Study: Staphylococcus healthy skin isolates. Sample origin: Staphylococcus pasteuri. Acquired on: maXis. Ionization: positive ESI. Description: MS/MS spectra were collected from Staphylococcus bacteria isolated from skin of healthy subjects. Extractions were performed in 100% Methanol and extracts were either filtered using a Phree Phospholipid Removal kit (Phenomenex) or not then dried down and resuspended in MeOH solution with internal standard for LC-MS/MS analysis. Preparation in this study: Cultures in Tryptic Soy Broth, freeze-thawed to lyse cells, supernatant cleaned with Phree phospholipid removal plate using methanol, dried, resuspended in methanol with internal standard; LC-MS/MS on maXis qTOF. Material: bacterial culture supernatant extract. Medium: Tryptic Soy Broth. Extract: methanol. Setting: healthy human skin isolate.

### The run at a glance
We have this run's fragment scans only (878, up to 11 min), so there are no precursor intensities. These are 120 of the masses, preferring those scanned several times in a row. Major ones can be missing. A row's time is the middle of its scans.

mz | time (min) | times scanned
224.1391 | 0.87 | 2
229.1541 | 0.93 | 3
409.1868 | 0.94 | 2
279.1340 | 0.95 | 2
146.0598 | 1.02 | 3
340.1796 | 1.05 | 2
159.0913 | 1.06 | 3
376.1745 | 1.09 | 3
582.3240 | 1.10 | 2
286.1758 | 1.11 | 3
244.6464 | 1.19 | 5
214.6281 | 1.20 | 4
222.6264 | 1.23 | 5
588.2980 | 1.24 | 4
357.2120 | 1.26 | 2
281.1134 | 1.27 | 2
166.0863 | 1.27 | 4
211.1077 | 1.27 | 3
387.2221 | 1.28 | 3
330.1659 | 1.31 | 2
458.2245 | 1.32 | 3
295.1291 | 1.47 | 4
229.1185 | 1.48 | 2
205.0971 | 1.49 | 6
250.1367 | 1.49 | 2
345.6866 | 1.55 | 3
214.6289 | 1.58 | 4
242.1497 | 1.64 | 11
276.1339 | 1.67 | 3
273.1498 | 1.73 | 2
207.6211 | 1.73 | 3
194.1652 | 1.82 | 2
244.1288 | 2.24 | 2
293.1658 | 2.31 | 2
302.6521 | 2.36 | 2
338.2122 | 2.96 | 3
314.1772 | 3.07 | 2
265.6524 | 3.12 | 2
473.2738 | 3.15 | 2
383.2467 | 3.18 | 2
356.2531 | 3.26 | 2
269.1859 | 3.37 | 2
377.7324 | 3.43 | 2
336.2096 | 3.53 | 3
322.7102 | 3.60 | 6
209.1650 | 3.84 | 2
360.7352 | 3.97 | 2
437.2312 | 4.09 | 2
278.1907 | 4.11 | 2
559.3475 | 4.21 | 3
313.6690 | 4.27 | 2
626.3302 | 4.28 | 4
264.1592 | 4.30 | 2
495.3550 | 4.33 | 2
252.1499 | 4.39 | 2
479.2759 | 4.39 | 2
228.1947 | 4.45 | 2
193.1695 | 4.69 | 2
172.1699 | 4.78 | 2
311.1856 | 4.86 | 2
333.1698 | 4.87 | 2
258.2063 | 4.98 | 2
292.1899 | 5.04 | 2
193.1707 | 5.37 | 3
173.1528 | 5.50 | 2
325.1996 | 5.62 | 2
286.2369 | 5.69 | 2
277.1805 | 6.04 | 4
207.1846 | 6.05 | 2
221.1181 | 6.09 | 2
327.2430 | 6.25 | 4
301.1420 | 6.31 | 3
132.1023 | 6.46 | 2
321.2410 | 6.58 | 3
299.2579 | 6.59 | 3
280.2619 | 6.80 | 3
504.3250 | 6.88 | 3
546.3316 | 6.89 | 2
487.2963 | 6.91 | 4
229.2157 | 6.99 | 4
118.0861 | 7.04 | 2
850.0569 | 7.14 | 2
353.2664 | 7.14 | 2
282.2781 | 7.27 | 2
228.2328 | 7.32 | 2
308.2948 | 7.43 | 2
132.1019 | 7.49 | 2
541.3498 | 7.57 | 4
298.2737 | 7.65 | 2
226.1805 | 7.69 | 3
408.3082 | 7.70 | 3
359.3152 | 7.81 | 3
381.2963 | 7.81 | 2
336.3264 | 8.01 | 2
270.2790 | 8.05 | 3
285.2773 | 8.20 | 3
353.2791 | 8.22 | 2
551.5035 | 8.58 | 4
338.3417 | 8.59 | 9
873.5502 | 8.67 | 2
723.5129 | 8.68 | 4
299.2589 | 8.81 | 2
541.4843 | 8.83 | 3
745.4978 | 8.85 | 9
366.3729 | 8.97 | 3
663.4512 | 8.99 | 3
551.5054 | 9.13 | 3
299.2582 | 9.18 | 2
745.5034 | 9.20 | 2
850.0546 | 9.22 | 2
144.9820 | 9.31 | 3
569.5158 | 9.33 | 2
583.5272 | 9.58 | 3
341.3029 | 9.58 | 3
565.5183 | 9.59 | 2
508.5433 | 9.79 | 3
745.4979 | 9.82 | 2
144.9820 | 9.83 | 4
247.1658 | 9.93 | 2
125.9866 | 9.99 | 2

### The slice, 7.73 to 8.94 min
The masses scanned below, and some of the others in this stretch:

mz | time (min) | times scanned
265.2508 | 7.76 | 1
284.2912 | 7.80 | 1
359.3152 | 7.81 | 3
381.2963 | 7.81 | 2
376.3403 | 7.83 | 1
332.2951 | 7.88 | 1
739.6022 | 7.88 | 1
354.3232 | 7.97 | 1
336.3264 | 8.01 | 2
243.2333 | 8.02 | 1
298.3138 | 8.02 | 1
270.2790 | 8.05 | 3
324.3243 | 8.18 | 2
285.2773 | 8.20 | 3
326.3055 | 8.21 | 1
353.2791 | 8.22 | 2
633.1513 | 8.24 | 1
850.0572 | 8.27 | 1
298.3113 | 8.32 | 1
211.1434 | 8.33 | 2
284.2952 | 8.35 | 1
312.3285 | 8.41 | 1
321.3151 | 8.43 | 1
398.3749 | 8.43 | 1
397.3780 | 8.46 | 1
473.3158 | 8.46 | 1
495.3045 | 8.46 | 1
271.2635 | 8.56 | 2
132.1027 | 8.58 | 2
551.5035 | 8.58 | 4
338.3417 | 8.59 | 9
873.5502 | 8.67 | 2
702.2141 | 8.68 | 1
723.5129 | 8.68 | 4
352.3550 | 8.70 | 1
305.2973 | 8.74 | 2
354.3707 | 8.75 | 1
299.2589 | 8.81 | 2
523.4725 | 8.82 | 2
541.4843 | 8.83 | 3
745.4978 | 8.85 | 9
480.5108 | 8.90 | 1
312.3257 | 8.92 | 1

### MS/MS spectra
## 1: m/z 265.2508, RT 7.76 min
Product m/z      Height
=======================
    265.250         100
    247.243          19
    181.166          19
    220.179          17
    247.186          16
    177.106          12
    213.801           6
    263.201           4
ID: Tentative composition C18H33O+. Another ion of the same compound would help confirm this.

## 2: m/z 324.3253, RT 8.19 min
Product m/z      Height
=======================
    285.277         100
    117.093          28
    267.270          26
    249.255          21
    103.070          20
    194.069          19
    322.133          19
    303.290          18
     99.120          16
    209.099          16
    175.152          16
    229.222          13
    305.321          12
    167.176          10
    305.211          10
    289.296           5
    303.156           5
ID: Tentative composition C21H42NO+. This scan alone may not settle the call. Much of the strong signal is not assigned to this ion.

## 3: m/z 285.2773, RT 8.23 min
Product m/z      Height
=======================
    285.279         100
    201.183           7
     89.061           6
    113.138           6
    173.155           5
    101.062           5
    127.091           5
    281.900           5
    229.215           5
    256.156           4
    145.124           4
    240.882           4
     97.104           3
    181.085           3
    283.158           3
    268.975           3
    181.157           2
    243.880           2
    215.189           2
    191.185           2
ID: The ion is C18H37O2+.

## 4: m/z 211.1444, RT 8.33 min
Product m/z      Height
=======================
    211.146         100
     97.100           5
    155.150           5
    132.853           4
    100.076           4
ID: Ion C11H19N2O2+, likely [M+H]+ of C11H18N2O2; structure open. This scan alone may not settle the call.
Possible structures for C11H18N2O2 [M+H]+ (probability):
Cyclo(proline-leucine), CC(C)CC1NC(=O)C2CCCN2C1=O 0.29
none of these 0.71
Peaks:
211.146 precursor
100.076 C5H10NO+ (loss of C6H9NO)
97.100 C7H13+ (loss of C4H6N2O2)

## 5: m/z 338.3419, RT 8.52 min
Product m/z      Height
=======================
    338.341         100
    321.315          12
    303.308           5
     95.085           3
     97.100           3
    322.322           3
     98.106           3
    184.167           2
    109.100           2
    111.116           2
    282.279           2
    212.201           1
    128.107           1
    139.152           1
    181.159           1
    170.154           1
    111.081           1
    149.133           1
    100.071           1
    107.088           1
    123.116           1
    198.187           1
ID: Tentatively the lipid FA 22:1 amide (C22H43NO, [M+H]+).
Peaks:
338.341 precursor
321.315 C22H41O+ (loss of NH3)
303.308 C22H39+ (loss of H2O + NH3)
282.279 C18H36NO+ (loss of C4H8)
212.201 C13H26NO+ (loss of C9H18)
198.187 C12H24NO+ (loss of C10H20)
181.159 C12H21O+ (loss of C10H23N)
170.154 C10H20NO+ (loss of C12H24)
149.133 C11H17+
128.107 C7H14NO+
123.116 C9H15+
111.116 C8H15+
111.081 C7H11O+
109.100 C8H13+
97.100 C7H13+
95.085 C7H11+

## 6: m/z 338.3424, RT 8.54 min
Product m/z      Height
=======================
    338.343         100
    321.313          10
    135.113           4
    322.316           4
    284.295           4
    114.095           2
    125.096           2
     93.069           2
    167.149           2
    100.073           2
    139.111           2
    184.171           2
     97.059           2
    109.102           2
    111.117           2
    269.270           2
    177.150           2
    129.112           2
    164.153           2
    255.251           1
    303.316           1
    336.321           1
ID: Tentatively the lipid FA 22:1 amide (C22H43NO, [M+H]+).

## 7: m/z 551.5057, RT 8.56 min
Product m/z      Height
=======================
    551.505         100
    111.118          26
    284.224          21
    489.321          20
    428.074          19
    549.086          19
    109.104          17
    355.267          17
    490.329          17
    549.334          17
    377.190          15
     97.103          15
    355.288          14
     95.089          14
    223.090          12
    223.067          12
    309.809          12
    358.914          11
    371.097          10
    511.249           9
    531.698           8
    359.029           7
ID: Small ions: 111.118 C8H15+, 97.103 C7H13+. Formula: undetermined. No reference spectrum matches.

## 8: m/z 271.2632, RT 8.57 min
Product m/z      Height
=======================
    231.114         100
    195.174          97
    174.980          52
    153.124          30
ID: Tentative composition C17H35O2+.

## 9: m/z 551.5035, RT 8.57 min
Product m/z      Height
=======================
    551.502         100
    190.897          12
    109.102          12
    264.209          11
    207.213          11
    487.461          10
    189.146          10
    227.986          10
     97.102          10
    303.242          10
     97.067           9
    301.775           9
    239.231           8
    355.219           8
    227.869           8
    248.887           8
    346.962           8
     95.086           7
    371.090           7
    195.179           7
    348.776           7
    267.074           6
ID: Small ions: 109.102 C8H13+, 97.102 C7H13+, 95.086 C7H11+. Formula: undetermined. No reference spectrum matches.

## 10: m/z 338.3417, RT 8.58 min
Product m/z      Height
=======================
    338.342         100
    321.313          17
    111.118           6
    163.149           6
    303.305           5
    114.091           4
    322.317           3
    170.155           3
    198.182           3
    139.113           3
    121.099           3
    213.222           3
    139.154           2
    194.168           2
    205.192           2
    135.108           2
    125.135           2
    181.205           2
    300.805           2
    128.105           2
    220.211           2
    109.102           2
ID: Tentatively the lipid FA 22:1 amide (C22H43NO, [M+H]+).
Peaks:
338.342 precursor
321.313 C22H41O+ (loss of NH3)
303.305 C22H39+ (loss of H2O + NH3)
213.222 C14H29O+ (loss of C8H15N)
170.155 C10H20NO+ (loss of C12H24)
163.149 C12H19+
139.113 C9H15O+ (loss of C13H29N)
121.099 C9H13+
114.091 C6H12NO+
111.118 C8H15+
109.102 C8H13+

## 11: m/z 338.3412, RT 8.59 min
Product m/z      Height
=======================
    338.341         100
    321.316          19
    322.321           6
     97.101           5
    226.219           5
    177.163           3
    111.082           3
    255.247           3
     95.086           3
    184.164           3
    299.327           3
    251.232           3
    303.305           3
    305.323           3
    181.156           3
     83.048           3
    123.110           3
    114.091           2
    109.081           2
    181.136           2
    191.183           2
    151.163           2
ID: Tentative composition C22H44NO+.
Peaks:
338.341 precursor
321.316 C22H41O+ (loss of NH3)
303.305 C22H39+ (loss of H2O + NH3)
299.327 C20H43O+ (loss of C2HN)
226.219 C14H28NO+ (loss of C8H16)
177.163 C13H21+
114.091 C6H12NO+
97.101 C7H13+
95.086 C7H11+
83.048 C5H7O+

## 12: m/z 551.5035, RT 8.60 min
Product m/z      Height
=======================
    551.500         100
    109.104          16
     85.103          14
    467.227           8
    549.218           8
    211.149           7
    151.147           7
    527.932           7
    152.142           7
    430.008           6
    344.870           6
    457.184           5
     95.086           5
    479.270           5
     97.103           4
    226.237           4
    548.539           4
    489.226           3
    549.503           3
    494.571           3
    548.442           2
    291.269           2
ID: Small ions: 97.103 C7H13+, 95.086 C7H11+, 85.103 C6H13+. Formula: undetermined. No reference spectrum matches.

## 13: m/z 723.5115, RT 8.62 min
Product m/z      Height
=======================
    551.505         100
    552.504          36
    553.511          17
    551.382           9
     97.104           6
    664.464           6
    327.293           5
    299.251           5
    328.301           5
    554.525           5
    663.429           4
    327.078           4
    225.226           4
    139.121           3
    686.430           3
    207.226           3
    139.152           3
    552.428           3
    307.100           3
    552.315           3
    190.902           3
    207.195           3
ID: Ion C38H76O10P+, likely [M+H]+ of C38H75O10P; structure open.
Peaks:
551.505 C35H67O4+ (loss of C3H9O6P)

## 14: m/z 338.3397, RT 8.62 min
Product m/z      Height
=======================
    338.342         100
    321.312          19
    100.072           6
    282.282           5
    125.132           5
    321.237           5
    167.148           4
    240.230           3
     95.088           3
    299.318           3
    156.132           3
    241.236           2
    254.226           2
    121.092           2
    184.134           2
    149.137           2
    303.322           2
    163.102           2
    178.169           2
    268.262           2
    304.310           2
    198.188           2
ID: Tentative composition C22H44NO+.

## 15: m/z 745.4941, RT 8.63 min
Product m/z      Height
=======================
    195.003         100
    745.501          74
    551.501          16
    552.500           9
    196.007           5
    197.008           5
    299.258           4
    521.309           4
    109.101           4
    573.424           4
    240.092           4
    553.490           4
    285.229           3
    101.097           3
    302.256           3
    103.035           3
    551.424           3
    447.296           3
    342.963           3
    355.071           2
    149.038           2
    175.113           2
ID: Ion C38H75NaO10P+, likely [M+Na]+ of C38H75O10P; structure open.
Peaks:
745.501 precursor
299.258 C18H35O3+

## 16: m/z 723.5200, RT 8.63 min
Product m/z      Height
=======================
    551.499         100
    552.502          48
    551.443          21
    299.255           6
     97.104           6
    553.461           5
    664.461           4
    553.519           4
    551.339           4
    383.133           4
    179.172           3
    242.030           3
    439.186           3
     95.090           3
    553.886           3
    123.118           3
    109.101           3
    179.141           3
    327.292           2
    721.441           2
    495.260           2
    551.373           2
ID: Tentative composition C38H76O10P+.
Peaks:
551.443 C30H64O6P+ (loss of C8H12O4)
299.255 C18H35O3+

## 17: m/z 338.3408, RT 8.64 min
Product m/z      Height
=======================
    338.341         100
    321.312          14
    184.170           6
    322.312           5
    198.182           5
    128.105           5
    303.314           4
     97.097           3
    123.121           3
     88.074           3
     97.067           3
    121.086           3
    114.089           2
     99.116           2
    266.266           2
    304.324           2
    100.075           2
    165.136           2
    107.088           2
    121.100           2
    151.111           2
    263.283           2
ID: Tentatively the lipid FA 22:1 amide (C22H43NO, [M+H]+).
Peaks:
338.341 precursor
322.312 C21H40NO+ (loss of CH4)
321.312 C22H41O+ (loss of NH3)
184.170 C11H22NO+ (loss of C11H22)
151.111 C10H15O+
128.105 C7H14NO+
121.100 C9H13+
114.089 C6H12NO+
100.075 C5H10NO+
99.116 C7H15+
88.074 C4H10NO+

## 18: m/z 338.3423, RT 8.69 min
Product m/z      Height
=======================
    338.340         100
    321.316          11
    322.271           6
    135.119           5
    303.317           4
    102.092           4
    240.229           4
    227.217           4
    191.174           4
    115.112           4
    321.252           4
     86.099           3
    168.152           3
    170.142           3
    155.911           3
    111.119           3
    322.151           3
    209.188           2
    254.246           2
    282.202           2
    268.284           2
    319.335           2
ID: The ion is C22H44NO+. This scan alone may not settle the call.

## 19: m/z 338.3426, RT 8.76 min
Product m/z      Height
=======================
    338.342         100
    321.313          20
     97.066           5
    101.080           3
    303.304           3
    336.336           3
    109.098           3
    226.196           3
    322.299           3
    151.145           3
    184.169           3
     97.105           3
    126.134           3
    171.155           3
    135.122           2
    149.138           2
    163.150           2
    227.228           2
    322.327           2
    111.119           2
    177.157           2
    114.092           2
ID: Tentatively the lipid FA 22:1 amide (C22H43NO, [M+H]+).

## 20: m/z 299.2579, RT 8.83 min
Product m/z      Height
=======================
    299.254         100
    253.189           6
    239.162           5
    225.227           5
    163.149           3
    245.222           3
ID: Tentative composition C18H35O3+. This scan alone may not settle the call.

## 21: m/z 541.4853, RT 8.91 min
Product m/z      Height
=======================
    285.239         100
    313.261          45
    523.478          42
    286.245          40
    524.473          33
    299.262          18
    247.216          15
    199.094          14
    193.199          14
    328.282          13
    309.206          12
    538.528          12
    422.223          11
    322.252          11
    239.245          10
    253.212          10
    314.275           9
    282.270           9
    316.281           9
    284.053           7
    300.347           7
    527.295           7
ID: Tentative composition C33H65O5+. This scan alone may not settle the call. Much of the strong signal is not assigned to this ion.

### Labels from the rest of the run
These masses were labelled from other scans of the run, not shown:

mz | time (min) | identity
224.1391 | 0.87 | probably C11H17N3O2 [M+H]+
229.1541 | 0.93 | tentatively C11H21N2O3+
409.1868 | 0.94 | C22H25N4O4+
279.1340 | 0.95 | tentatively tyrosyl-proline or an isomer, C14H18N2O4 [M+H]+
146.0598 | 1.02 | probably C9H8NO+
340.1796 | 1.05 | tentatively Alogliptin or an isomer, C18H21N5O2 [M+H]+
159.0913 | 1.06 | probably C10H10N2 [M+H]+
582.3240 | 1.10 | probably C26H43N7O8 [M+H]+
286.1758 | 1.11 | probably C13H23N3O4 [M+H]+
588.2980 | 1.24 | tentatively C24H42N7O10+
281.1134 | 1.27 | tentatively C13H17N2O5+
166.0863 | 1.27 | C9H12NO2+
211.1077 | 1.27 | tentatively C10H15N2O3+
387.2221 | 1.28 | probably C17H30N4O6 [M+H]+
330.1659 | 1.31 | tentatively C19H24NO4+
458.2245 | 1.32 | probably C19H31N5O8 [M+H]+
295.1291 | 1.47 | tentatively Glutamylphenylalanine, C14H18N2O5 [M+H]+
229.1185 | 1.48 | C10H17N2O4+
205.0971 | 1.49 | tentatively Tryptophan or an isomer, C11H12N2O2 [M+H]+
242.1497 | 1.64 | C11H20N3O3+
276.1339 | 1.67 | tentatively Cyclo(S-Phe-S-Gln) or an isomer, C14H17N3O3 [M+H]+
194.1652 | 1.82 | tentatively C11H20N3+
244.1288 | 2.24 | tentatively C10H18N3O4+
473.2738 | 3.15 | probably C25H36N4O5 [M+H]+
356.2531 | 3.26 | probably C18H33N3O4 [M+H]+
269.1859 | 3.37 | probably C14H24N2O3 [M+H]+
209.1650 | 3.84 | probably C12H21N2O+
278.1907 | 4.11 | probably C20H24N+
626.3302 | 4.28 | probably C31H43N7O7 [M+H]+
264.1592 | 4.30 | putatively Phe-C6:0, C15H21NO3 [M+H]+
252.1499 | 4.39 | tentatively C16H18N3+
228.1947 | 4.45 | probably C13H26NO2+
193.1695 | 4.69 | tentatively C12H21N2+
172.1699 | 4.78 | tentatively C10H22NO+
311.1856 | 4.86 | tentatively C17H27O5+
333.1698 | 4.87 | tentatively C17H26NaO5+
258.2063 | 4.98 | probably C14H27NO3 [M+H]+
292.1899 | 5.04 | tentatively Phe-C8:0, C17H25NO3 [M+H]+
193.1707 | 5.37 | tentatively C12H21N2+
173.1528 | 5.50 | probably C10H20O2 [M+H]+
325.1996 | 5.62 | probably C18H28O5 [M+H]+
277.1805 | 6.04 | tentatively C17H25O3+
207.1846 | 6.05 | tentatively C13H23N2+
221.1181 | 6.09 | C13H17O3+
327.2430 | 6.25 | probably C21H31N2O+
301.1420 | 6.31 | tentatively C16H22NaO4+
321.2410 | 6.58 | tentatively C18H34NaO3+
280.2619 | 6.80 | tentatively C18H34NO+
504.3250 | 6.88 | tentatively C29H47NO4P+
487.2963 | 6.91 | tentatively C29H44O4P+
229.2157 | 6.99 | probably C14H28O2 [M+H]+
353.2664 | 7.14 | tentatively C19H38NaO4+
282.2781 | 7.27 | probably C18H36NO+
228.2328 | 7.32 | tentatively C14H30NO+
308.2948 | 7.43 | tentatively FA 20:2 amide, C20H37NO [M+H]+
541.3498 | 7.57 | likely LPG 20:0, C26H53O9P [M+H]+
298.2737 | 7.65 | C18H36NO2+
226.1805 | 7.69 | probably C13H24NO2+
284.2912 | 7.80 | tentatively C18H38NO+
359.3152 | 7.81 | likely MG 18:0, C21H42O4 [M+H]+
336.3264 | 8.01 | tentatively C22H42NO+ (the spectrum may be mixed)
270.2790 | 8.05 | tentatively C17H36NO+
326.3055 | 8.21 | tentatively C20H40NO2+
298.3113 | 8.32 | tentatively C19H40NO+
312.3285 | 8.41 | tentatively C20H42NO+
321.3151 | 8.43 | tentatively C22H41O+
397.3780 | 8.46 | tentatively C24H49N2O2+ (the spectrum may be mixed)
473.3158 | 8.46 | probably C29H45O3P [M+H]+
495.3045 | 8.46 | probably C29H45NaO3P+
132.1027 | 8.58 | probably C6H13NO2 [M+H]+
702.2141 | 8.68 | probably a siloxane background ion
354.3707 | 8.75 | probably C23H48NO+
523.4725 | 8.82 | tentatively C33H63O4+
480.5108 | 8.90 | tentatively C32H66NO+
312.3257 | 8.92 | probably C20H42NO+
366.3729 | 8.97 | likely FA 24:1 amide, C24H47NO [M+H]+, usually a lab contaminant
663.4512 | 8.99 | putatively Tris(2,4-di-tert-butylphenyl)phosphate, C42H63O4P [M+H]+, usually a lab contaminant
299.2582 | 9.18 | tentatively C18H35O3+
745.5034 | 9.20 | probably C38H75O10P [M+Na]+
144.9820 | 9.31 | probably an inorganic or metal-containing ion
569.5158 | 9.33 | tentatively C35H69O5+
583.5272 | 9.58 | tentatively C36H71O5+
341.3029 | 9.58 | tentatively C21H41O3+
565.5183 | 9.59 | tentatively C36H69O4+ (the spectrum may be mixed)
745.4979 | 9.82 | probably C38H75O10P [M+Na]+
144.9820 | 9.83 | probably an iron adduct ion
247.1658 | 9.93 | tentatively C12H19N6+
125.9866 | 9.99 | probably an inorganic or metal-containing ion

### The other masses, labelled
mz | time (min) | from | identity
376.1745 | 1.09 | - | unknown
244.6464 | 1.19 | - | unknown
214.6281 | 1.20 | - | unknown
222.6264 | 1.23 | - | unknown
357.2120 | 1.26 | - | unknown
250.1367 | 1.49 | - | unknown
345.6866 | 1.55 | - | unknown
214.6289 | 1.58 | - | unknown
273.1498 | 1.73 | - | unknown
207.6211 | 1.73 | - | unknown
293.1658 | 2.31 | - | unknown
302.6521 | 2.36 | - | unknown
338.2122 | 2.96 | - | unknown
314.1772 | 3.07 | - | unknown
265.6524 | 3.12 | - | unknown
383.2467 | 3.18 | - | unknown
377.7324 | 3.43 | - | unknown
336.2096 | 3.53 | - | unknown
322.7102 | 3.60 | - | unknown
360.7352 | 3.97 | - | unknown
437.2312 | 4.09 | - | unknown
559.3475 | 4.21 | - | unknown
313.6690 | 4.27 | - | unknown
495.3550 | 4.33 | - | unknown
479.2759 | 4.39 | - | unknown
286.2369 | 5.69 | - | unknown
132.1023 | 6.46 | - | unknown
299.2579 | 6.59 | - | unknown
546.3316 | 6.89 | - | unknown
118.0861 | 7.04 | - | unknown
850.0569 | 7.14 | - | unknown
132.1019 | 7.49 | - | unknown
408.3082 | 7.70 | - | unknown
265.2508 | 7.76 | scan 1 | tentatively C18H33O+
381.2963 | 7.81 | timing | probably [M+Na]+ of the molecule that gives 359.3152 (likely MG 18:0)
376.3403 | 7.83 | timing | probably [M+NH4]+ of the molecule that gives 359.3152 (likely MG 18:0)
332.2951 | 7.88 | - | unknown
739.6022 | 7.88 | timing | probably [2M+Na]+ of the molecule that gives 359.3152 (likely MG 18:0)
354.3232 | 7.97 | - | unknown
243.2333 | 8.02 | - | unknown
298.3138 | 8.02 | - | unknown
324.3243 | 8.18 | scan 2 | tentatively C21H42NO+ (the spectrum may be mixed)
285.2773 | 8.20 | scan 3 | probably C18H37O2+
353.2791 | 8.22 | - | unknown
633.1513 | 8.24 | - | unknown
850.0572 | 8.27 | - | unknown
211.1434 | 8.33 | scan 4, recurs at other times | probably C11H18N2O2 [M+H]+ (perhaps background, or a peak's tail)
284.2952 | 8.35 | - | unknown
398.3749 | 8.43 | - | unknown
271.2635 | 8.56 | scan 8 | tentatively C17H35O2+
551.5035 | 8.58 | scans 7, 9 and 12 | unknown
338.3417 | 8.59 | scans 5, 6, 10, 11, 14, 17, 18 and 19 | tentatively FA 22:1 amide, C22H43NO [M+H]+, usually a lab contaminant
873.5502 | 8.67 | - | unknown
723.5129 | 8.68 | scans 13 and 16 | probably C38H75O10P [M+H]+
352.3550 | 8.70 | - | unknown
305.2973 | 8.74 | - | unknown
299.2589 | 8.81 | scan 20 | tentatively C18H35O3+
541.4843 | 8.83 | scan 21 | tentatively C33H65O5+ (the spectrum may be mixed)
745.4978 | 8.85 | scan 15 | probably C38H75O10P [M+Na]+
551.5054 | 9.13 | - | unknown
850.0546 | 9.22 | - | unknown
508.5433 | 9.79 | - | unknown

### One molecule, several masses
- At 7.81 min, 4 masses probably come from one molecule, likely MG 18:0 (C21H42O4): 359.3152 [M+H]+, 381.2963 [M+Na]+, 376.3403 [M+NH4]+ and 739.6022 [2M+Na]+.